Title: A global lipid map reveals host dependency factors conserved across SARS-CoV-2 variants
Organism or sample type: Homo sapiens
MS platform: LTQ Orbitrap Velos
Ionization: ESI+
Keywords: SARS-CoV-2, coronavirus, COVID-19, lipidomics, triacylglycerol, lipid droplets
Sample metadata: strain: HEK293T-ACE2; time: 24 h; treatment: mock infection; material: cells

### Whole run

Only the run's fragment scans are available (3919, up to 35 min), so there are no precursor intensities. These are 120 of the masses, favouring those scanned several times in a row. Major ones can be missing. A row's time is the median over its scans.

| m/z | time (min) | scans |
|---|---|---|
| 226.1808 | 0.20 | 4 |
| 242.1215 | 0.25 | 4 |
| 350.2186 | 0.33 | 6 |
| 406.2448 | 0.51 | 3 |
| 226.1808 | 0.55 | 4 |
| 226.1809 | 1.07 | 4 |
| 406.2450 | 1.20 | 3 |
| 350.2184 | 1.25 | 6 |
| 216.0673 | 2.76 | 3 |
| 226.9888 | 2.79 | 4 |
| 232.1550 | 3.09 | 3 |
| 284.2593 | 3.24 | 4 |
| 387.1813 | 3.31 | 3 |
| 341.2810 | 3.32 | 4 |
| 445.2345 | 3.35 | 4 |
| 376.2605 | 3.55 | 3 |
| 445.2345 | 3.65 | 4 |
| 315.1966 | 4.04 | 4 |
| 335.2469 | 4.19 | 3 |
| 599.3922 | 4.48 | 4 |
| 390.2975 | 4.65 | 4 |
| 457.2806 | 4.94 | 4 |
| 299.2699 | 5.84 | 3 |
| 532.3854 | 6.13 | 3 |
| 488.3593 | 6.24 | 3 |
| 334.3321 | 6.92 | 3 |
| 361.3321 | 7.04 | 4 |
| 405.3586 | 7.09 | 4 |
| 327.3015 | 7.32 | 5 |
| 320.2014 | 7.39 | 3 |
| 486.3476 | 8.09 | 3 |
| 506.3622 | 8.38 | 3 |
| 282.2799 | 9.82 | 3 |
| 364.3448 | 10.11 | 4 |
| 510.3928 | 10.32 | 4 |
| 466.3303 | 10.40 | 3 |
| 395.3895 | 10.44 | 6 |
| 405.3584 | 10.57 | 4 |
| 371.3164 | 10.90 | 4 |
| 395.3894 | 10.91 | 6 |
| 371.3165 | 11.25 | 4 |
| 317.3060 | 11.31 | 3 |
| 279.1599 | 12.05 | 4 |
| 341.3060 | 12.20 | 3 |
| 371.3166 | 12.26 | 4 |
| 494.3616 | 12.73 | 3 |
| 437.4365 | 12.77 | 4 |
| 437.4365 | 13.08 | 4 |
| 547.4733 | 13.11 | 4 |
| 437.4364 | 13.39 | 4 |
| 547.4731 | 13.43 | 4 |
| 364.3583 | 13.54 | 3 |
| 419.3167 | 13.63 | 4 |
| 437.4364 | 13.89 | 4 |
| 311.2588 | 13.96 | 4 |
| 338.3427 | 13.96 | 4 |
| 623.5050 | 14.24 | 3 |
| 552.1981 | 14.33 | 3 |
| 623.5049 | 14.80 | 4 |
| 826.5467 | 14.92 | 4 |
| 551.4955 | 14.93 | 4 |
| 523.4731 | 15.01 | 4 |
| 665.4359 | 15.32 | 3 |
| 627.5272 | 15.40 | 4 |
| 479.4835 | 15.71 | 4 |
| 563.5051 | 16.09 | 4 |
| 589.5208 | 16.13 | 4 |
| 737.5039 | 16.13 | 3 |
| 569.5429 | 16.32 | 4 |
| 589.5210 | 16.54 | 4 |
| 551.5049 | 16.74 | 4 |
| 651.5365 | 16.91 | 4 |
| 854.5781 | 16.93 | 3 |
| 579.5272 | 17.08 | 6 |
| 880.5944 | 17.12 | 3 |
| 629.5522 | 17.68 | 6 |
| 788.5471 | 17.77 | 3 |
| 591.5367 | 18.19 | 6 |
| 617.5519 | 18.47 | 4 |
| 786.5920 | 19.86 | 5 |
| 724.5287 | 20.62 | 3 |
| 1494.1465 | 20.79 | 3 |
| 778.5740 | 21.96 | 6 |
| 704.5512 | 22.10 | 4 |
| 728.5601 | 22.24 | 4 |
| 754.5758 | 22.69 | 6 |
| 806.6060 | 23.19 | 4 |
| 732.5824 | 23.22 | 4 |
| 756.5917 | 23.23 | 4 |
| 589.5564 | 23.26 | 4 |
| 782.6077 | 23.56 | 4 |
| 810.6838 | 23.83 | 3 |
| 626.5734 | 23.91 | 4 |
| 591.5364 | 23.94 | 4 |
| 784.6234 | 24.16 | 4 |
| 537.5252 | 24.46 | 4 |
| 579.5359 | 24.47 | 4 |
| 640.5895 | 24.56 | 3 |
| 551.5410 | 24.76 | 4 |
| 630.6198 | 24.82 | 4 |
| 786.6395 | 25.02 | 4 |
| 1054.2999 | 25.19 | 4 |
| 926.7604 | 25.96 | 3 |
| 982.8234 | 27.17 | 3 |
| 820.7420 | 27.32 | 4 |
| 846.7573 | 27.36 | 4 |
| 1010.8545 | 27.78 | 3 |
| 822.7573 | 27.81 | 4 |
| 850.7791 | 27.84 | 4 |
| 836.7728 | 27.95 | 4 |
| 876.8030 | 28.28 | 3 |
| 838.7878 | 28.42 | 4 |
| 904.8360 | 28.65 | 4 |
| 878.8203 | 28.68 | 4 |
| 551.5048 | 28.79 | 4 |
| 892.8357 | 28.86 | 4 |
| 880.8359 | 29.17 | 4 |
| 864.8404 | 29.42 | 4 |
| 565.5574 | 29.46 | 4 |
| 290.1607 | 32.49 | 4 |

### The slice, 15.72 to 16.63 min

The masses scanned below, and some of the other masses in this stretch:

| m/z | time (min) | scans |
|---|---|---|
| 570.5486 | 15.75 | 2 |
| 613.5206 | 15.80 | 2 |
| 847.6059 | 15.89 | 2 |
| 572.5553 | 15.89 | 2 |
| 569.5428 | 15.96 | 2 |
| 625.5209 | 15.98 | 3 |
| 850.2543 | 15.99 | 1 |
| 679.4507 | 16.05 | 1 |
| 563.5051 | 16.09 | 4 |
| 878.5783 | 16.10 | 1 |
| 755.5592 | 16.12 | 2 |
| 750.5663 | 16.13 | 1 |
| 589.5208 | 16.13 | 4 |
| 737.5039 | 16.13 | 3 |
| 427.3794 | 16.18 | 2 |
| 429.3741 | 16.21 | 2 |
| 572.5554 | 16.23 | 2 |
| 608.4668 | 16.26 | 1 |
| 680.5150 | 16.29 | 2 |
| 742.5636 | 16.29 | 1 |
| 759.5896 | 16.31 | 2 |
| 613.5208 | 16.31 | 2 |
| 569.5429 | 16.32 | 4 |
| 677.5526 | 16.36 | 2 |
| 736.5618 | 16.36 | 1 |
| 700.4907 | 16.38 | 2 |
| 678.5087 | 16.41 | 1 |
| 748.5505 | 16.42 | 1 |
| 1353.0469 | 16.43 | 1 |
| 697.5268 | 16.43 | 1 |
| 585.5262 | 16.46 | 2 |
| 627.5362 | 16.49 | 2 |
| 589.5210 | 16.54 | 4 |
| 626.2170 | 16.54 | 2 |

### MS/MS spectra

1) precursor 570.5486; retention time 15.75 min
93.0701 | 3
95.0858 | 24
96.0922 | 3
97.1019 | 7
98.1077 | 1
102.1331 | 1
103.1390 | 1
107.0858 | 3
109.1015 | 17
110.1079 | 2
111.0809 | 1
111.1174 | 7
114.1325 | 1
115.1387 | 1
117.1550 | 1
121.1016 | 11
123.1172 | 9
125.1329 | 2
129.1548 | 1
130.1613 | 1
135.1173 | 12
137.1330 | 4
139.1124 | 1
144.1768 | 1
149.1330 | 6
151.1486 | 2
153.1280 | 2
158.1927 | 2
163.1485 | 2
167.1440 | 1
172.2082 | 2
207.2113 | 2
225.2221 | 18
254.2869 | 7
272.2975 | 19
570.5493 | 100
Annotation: Fragments with one fitting formula: 163.1485 C12H19+, 153.1280 C10H17O+, 151.1486 C11H19+, 149.1330 C11H17+, 137.1330 C10H17+, 135.1173 C10H15+, 125.1329 C9H17+, 123.1172 C9H15+, 121.1016 C9H13+, 111.1174 C8H15+, 109.1015 C8H13+, 107.0858 C8H11+, 97.1019 C7H13+, 95.0858 C7H11+, 93.0701 C7H9+. No formula scored well. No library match.

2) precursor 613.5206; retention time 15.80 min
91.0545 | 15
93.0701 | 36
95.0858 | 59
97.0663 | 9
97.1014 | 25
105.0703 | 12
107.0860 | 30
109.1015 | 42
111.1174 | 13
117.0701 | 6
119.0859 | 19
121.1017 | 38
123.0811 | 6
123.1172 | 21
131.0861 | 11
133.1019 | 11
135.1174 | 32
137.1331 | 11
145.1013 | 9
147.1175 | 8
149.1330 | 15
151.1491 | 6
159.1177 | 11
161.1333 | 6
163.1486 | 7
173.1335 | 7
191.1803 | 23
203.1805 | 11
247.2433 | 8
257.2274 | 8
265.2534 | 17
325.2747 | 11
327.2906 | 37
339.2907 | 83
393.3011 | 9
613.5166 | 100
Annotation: Ranked ion formulas (unconfirmed): C40H69O4+, score 0.87. Top candidate: [M+H]+ of C40H68O4. Under C40H69O4+: fragments: 393.3011 C24H41O4+, 339.2907 C21H39O3+, 327.2906 C20H39O3+, 325.2747 C20H37O3+, 265.2534 C18H33O+, 257.2274 C19H29+, 247.2433 C18H31+, 203.1805 C15H23+, 191.1803 C14H23+, 173.1335 C13H17+, 163.1486 C12H19+, 161.1333 C12H17+, 159.1177 C12H15+, 151.1491 C11H19+, 149.1330 C11H17+, 147.1175 C11H15+, 145.1013 C11H13+, 137.1331 C10H17+, 135.1174 C10H15+, 133.1019 C10H13+, 131.0861 C10H11+, 123.1172 C9H15+, 123.0811 C8H11O+, 121.1017 C9H13+, 119.0859 C9H11+, 117.0701 C9H9+, 111.1174 C8H15+, 109.1015 C8H13+, 107.0860 C8H11+, 105.0703 C8H9+, 97.1014 C7H13+, 95.0858 C7H11+, 93.0701 C7H9+, 91.0545 C7H7+. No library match. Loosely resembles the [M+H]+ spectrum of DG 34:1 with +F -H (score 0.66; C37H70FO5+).

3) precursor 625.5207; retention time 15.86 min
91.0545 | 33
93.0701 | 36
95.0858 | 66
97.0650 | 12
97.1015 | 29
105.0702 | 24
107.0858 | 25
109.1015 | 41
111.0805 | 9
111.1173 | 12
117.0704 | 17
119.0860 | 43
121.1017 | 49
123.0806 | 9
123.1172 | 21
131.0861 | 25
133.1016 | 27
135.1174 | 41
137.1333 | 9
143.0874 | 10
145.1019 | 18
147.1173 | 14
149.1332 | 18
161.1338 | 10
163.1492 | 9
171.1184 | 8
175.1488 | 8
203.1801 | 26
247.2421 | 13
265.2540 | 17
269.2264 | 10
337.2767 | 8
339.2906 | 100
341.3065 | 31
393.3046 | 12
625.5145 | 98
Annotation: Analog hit: DG 36:6 | [M+H-H2O]+ | delta +30.0470 | +C2H6. That gives C41H69O4+. The formula is firmer than the structure.
Peak assignments:
91.0545 C7H7+
93.0701 C7H9+
95.0858 C7H11+
97.1015 C7H13+
105.0702 C8H9+
107.0858 C8H11+
109.1015 C8H13+
111.0805 C7H11O+
111.1173 C8H15+
117.0704 C9H9+
119.0860 C9H11+
121.1017 C9H13+
123.1172 C9H15+
131.0861 C10H11+
133.1016 C10H13+
135.1174 C10H15+
137.1333 C10H17+
145.1019 C11H13+
147.1173 C11H15+
149.1332 C11H17+
161.1338 C12H17+
163.1492 C12H19+
171.1184 C13H15+
175.1488 C13H19+
203.1801 C15H23+
625.5145 C41H69O4+ (precursor)

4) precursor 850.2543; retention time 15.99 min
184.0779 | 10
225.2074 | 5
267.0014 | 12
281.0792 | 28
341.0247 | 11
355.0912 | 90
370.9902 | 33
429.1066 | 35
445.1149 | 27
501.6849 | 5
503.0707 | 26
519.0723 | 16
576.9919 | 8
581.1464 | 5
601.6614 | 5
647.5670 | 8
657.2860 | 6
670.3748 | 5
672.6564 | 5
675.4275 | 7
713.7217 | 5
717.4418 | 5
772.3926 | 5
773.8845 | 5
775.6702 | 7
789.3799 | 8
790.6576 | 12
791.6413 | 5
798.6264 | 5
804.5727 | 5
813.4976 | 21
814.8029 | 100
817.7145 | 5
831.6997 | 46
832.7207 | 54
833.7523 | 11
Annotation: Reads as siloxane background ion. A better scan would help confirm this.

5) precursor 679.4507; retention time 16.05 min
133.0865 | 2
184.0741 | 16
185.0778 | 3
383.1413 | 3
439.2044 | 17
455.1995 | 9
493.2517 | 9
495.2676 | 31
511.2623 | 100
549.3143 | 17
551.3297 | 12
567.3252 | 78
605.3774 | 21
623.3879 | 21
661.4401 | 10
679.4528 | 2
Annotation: C42H64O5P+; most likely C42H63O5P as [M+H]+. No structure assigned. A better scan would help confirm this.
Chance of each structure for C42H63O5P [M+H]+:
0.12 CC(C)(C)c1ccc(OP(=O)(Oc2ccc(C(C)(C)C)cc2C(C)(C)C)Oc2ccc(C(C)(C)CO)cc2C(C)(C)C)c(C(C)(C)C)c1 (in silico)
0.03 CC(C)(C)c1ccc(OP(=O)(Oc2ccc(C(C)(C)C)cc2C(C)(C)C)Oc2ccc(C(C)(C)C)cc2C(C)(C)CO)c(C(C)(C)C)c1 (in silico)
0.85 not listed
Peak assignments:
439.2044 C26H32O4P+
455.1995 C26H32O5P+
493.2517 C30H38O4P+ loss of C12H26O
495.2676 C30H40O4P+ loss of C12H24O
511.2623 C30H40O5P+ loss of C12H24
549.3143 C34H46O4P+ loss of C8H18O
551.3297 C34H48O4P+ loss of C8H16O
567.3252 C34H48O5P+ loss of C8H16
605.3774 C38H54O4P+ loss of C4H10O
623.3879 C38H56O5P+ loss of C4H8
661.4401 C42H62O4P+ loss of H2O
679.4528 C42H64O5P+ (precursor)

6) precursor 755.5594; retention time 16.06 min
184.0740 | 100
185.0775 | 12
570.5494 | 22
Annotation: Ranked ion formulas (unconfirmed): C45H75N2O7+, score 0.13. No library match.

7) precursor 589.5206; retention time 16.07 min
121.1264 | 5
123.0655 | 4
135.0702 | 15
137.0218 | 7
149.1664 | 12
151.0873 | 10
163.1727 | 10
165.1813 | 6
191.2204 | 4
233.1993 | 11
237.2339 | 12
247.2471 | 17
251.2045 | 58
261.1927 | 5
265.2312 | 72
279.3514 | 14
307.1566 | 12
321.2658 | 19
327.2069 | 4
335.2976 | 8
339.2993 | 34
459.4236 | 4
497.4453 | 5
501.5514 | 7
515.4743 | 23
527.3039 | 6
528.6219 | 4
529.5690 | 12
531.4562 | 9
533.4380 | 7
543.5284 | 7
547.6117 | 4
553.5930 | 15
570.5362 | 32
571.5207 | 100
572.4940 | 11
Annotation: The ion is C38H69O4+. A better scan would help confirm this. Much of the strong signal is not assigned to this ion.

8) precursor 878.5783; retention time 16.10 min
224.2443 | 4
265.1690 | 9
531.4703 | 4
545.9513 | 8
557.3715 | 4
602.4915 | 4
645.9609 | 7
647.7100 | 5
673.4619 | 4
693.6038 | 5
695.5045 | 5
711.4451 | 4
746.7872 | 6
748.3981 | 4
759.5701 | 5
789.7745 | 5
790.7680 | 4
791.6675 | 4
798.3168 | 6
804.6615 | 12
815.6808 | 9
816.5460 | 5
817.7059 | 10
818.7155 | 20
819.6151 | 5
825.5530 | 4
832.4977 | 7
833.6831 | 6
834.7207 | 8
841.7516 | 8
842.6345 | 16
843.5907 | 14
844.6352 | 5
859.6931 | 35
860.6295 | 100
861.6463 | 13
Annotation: Ion formula probably C45H85NO13P+. A better scan would help confirm this. Much of the strong signal is not assigned to this ion.

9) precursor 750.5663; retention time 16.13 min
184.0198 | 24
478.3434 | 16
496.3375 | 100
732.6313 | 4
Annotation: Ion formula probably C40H81NO9P+. A better scan would help confirm this.

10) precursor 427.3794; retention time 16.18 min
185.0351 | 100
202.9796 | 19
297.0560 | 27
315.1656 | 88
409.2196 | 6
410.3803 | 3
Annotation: The ion is C26H51O4+. A better scan would help confirm this. Much of the strong signal is not assigned to this ion.

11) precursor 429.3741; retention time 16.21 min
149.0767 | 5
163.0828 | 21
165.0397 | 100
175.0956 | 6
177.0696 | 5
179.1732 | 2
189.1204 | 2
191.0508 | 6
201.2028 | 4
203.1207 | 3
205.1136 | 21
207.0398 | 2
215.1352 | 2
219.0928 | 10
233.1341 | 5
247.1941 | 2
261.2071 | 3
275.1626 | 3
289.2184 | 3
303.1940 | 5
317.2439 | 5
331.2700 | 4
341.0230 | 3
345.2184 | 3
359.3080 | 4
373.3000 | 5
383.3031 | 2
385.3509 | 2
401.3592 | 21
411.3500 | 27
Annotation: The ion is C29H49O2+. A better scan would help confirm this. Much of the strong signal is not assigned to this ion.

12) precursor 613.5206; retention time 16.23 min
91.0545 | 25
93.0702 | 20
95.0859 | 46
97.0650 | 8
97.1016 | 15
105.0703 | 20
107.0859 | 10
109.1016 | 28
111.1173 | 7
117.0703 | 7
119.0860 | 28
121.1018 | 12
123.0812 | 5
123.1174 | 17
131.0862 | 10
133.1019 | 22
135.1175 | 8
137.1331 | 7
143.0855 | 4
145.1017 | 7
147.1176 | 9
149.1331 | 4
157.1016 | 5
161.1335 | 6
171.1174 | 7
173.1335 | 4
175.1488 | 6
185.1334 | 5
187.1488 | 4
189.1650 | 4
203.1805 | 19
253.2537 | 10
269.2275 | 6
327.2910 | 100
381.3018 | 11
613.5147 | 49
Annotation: Ion formula probably C40H69O4+.
Peak assignments:
91.0545 C7H7+
93.0702 C7H9+
95.0859 C7H11+
97.0650 C6H9O+
97.1016 C7H13+
105.0703 C8H9+
107.0859 C8H11+
109.1016 C8H13+
111.1173 C8H15+
117.0703 C9H9+
119.0860 C9H11+
121.1018 C9H13+
123.0812 C8H11O+
123.1174 C9H15+
131.0862 C10H11+
133.1019 C10H13+
135.1175 C10H15+
137.1331 C10H17+
145.1017 C11H13+
147.1176 C11H15+
149.1331 C11H17+
157.1016 C12H13+
161.1335 C12H17+
171.1174 C13H15+
175.1488 C13H19+
185.1334 C14H17+
189.1650 C14H21+
203.1805 C15H23+
253.2537 C17H33O+
269.2275 C20H29+
327.2910 C20H39O3+
381.3018 C23H41O4+
613.5147 C40H69O4+ (precursor)

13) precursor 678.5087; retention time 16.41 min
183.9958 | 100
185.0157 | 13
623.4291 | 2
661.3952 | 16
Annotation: The ion is C36H73NO8P+.

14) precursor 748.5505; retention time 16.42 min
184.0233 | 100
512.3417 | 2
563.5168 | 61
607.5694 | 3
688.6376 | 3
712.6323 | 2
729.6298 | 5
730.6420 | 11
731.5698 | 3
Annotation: Ion formula probably C40H79NO9P+. A better scan would help confirm this.

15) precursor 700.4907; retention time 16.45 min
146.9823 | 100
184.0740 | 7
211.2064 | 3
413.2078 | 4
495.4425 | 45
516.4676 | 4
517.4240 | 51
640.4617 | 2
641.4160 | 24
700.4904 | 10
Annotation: Tentative: PC 28:0 (C36H72NO8P, [M+Na]+).
Peak assignments:
146.9823 C2H5NaO4P+
211.2064 C14H27O+
413.2078 C19H35NaO6P+
517.4240 C31H58NaO4+ loss of C5H14NO4P
700.4904 C36H72NNaO8P+ (precursor)

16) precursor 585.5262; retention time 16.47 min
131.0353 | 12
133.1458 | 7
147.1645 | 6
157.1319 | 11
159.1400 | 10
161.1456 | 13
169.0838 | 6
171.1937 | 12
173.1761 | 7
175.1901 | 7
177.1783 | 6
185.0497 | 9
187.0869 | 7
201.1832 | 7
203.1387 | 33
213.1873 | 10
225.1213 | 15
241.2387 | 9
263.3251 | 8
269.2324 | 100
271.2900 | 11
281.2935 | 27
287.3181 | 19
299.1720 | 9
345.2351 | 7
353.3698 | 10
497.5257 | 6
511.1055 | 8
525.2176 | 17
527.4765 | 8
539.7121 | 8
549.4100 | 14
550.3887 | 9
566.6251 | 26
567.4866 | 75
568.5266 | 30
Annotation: Fragments with one fitting formula: 173.1761 C8H21N4+, 133.1458 C5H17N4+. No formula scored well. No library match.

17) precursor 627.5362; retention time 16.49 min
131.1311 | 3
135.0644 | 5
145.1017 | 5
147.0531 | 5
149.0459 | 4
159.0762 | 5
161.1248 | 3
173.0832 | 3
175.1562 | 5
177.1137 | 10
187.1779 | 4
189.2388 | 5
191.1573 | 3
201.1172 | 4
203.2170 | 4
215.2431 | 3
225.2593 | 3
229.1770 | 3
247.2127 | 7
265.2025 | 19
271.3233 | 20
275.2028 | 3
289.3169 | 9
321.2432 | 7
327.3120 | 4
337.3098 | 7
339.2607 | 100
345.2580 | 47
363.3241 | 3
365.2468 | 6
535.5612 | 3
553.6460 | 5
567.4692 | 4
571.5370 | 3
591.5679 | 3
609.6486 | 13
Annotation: The ion is C41H71O4+. A better scan would help confirm this. Much of the strong signal is not assigned to this ion.

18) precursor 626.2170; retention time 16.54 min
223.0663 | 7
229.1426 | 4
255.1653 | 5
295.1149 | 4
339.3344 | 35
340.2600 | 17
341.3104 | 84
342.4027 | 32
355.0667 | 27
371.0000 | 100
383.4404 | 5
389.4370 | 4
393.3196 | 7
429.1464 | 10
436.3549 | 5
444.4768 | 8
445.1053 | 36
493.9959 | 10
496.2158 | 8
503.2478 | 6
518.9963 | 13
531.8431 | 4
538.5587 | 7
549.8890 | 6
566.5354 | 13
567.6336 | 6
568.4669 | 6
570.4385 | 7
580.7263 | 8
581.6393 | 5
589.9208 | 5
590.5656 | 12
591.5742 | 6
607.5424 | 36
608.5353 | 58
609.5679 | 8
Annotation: Reads as siloxane background ion. A better scan would help confirm this.

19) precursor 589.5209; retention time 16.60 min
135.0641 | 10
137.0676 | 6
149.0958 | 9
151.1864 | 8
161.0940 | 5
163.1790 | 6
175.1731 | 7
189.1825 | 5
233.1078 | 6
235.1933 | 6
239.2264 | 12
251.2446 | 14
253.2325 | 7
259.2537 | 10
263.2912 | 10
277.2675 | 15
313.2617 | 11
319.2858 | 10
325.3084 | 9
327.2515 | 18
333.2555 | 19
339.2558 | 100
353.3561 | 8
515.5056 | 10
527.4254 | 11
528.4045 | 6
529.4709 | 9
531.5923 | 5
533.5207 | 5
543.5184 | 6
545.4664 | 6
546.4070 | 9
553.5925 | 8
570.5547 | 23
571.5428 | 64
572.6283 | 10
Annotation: Ion formula probably C38H69O4+. Much of the strong signal is not assigned to this ion.

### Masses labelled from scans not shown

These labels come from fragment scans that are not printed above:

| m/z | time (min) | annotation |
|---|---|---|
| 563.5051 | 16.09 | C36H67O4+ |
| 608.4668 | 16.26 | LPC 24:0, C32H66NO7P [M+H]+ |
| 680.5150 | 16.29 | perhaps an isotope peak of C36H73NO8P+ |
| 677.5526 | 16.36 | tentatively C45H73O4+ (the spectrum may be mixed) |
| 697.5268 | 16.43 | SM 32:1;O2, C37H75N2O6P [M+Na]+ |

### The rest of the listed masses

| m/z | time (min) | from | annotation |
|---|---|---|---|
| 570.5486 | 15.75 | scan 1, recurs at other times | unknown (perhaps background, or a peak's tail) |
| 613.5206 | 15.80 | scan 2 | unknown |
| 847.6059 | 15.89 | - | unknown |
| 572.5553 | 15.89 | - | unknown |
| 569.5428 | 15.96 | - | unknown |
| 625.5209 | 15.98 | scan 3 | C41H69O4+ |
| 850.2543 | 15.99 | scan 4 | probably a siloxane background ion |
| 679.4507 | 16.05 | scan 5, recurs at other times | probably C42H63O5P [M+H]+ (perhaps background, or a peak's tail) |
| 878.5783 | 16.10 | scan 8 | tentatively C45H85NO13P+ (the spectrum may be mixed) |
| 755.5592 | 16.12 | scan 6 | unknown |
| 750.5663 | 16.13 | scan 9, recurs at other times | tentatively C40H81NO9P+ (perhaps background, or a peak's tail) |
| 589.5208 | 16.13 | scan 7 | probably C38H69O4+ (the spectrum may be mixed) |
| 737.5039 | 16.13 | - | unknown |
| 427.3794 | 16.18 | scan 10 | probably C26H51O4+ (the spectrum may be mixed) |
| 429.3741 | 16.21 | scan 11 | probably C29H49O2+ (the spectrum may be mixed) |
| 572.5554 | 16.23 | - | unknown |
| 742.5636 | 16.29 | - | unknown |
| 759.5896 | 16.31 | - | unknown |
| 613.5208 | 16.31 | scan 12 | tentatively C40H69O4+ |
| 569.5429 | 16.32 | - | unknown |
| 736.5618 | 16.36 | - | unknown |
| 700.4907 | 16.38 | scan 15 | tentatively PC 28:0 or an isomer, C36H72NO8P [M+Na]+ |
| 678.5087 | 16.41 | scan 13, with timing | probably [M+H]+ of the molecule that gives 700.4907 (tentatively PC 28:0 or an isomer) |
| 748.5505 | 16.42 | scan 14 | tentatively C40H79NO9P+ |
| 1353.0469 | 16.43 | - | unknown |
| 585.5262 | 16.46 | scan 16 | unknown |
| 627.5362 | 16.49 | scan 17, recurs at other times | probably C41H71O4+ (the spectrum may be mixed) (perhaps background, or a peak's tail) |
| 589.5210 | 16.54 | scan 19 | tentatively C38H69O4+ (the spectrum may be mixed) |
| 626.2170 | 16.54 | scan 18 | probably a siloxane background ion |

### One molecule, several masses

- At 16.38 min, 2 masses probably come from one molecule, tentatively PC 28:0 or an isomer (C36H72NO8P): 700.4907 [M+Na]+ and 678.5087 [M+H]+.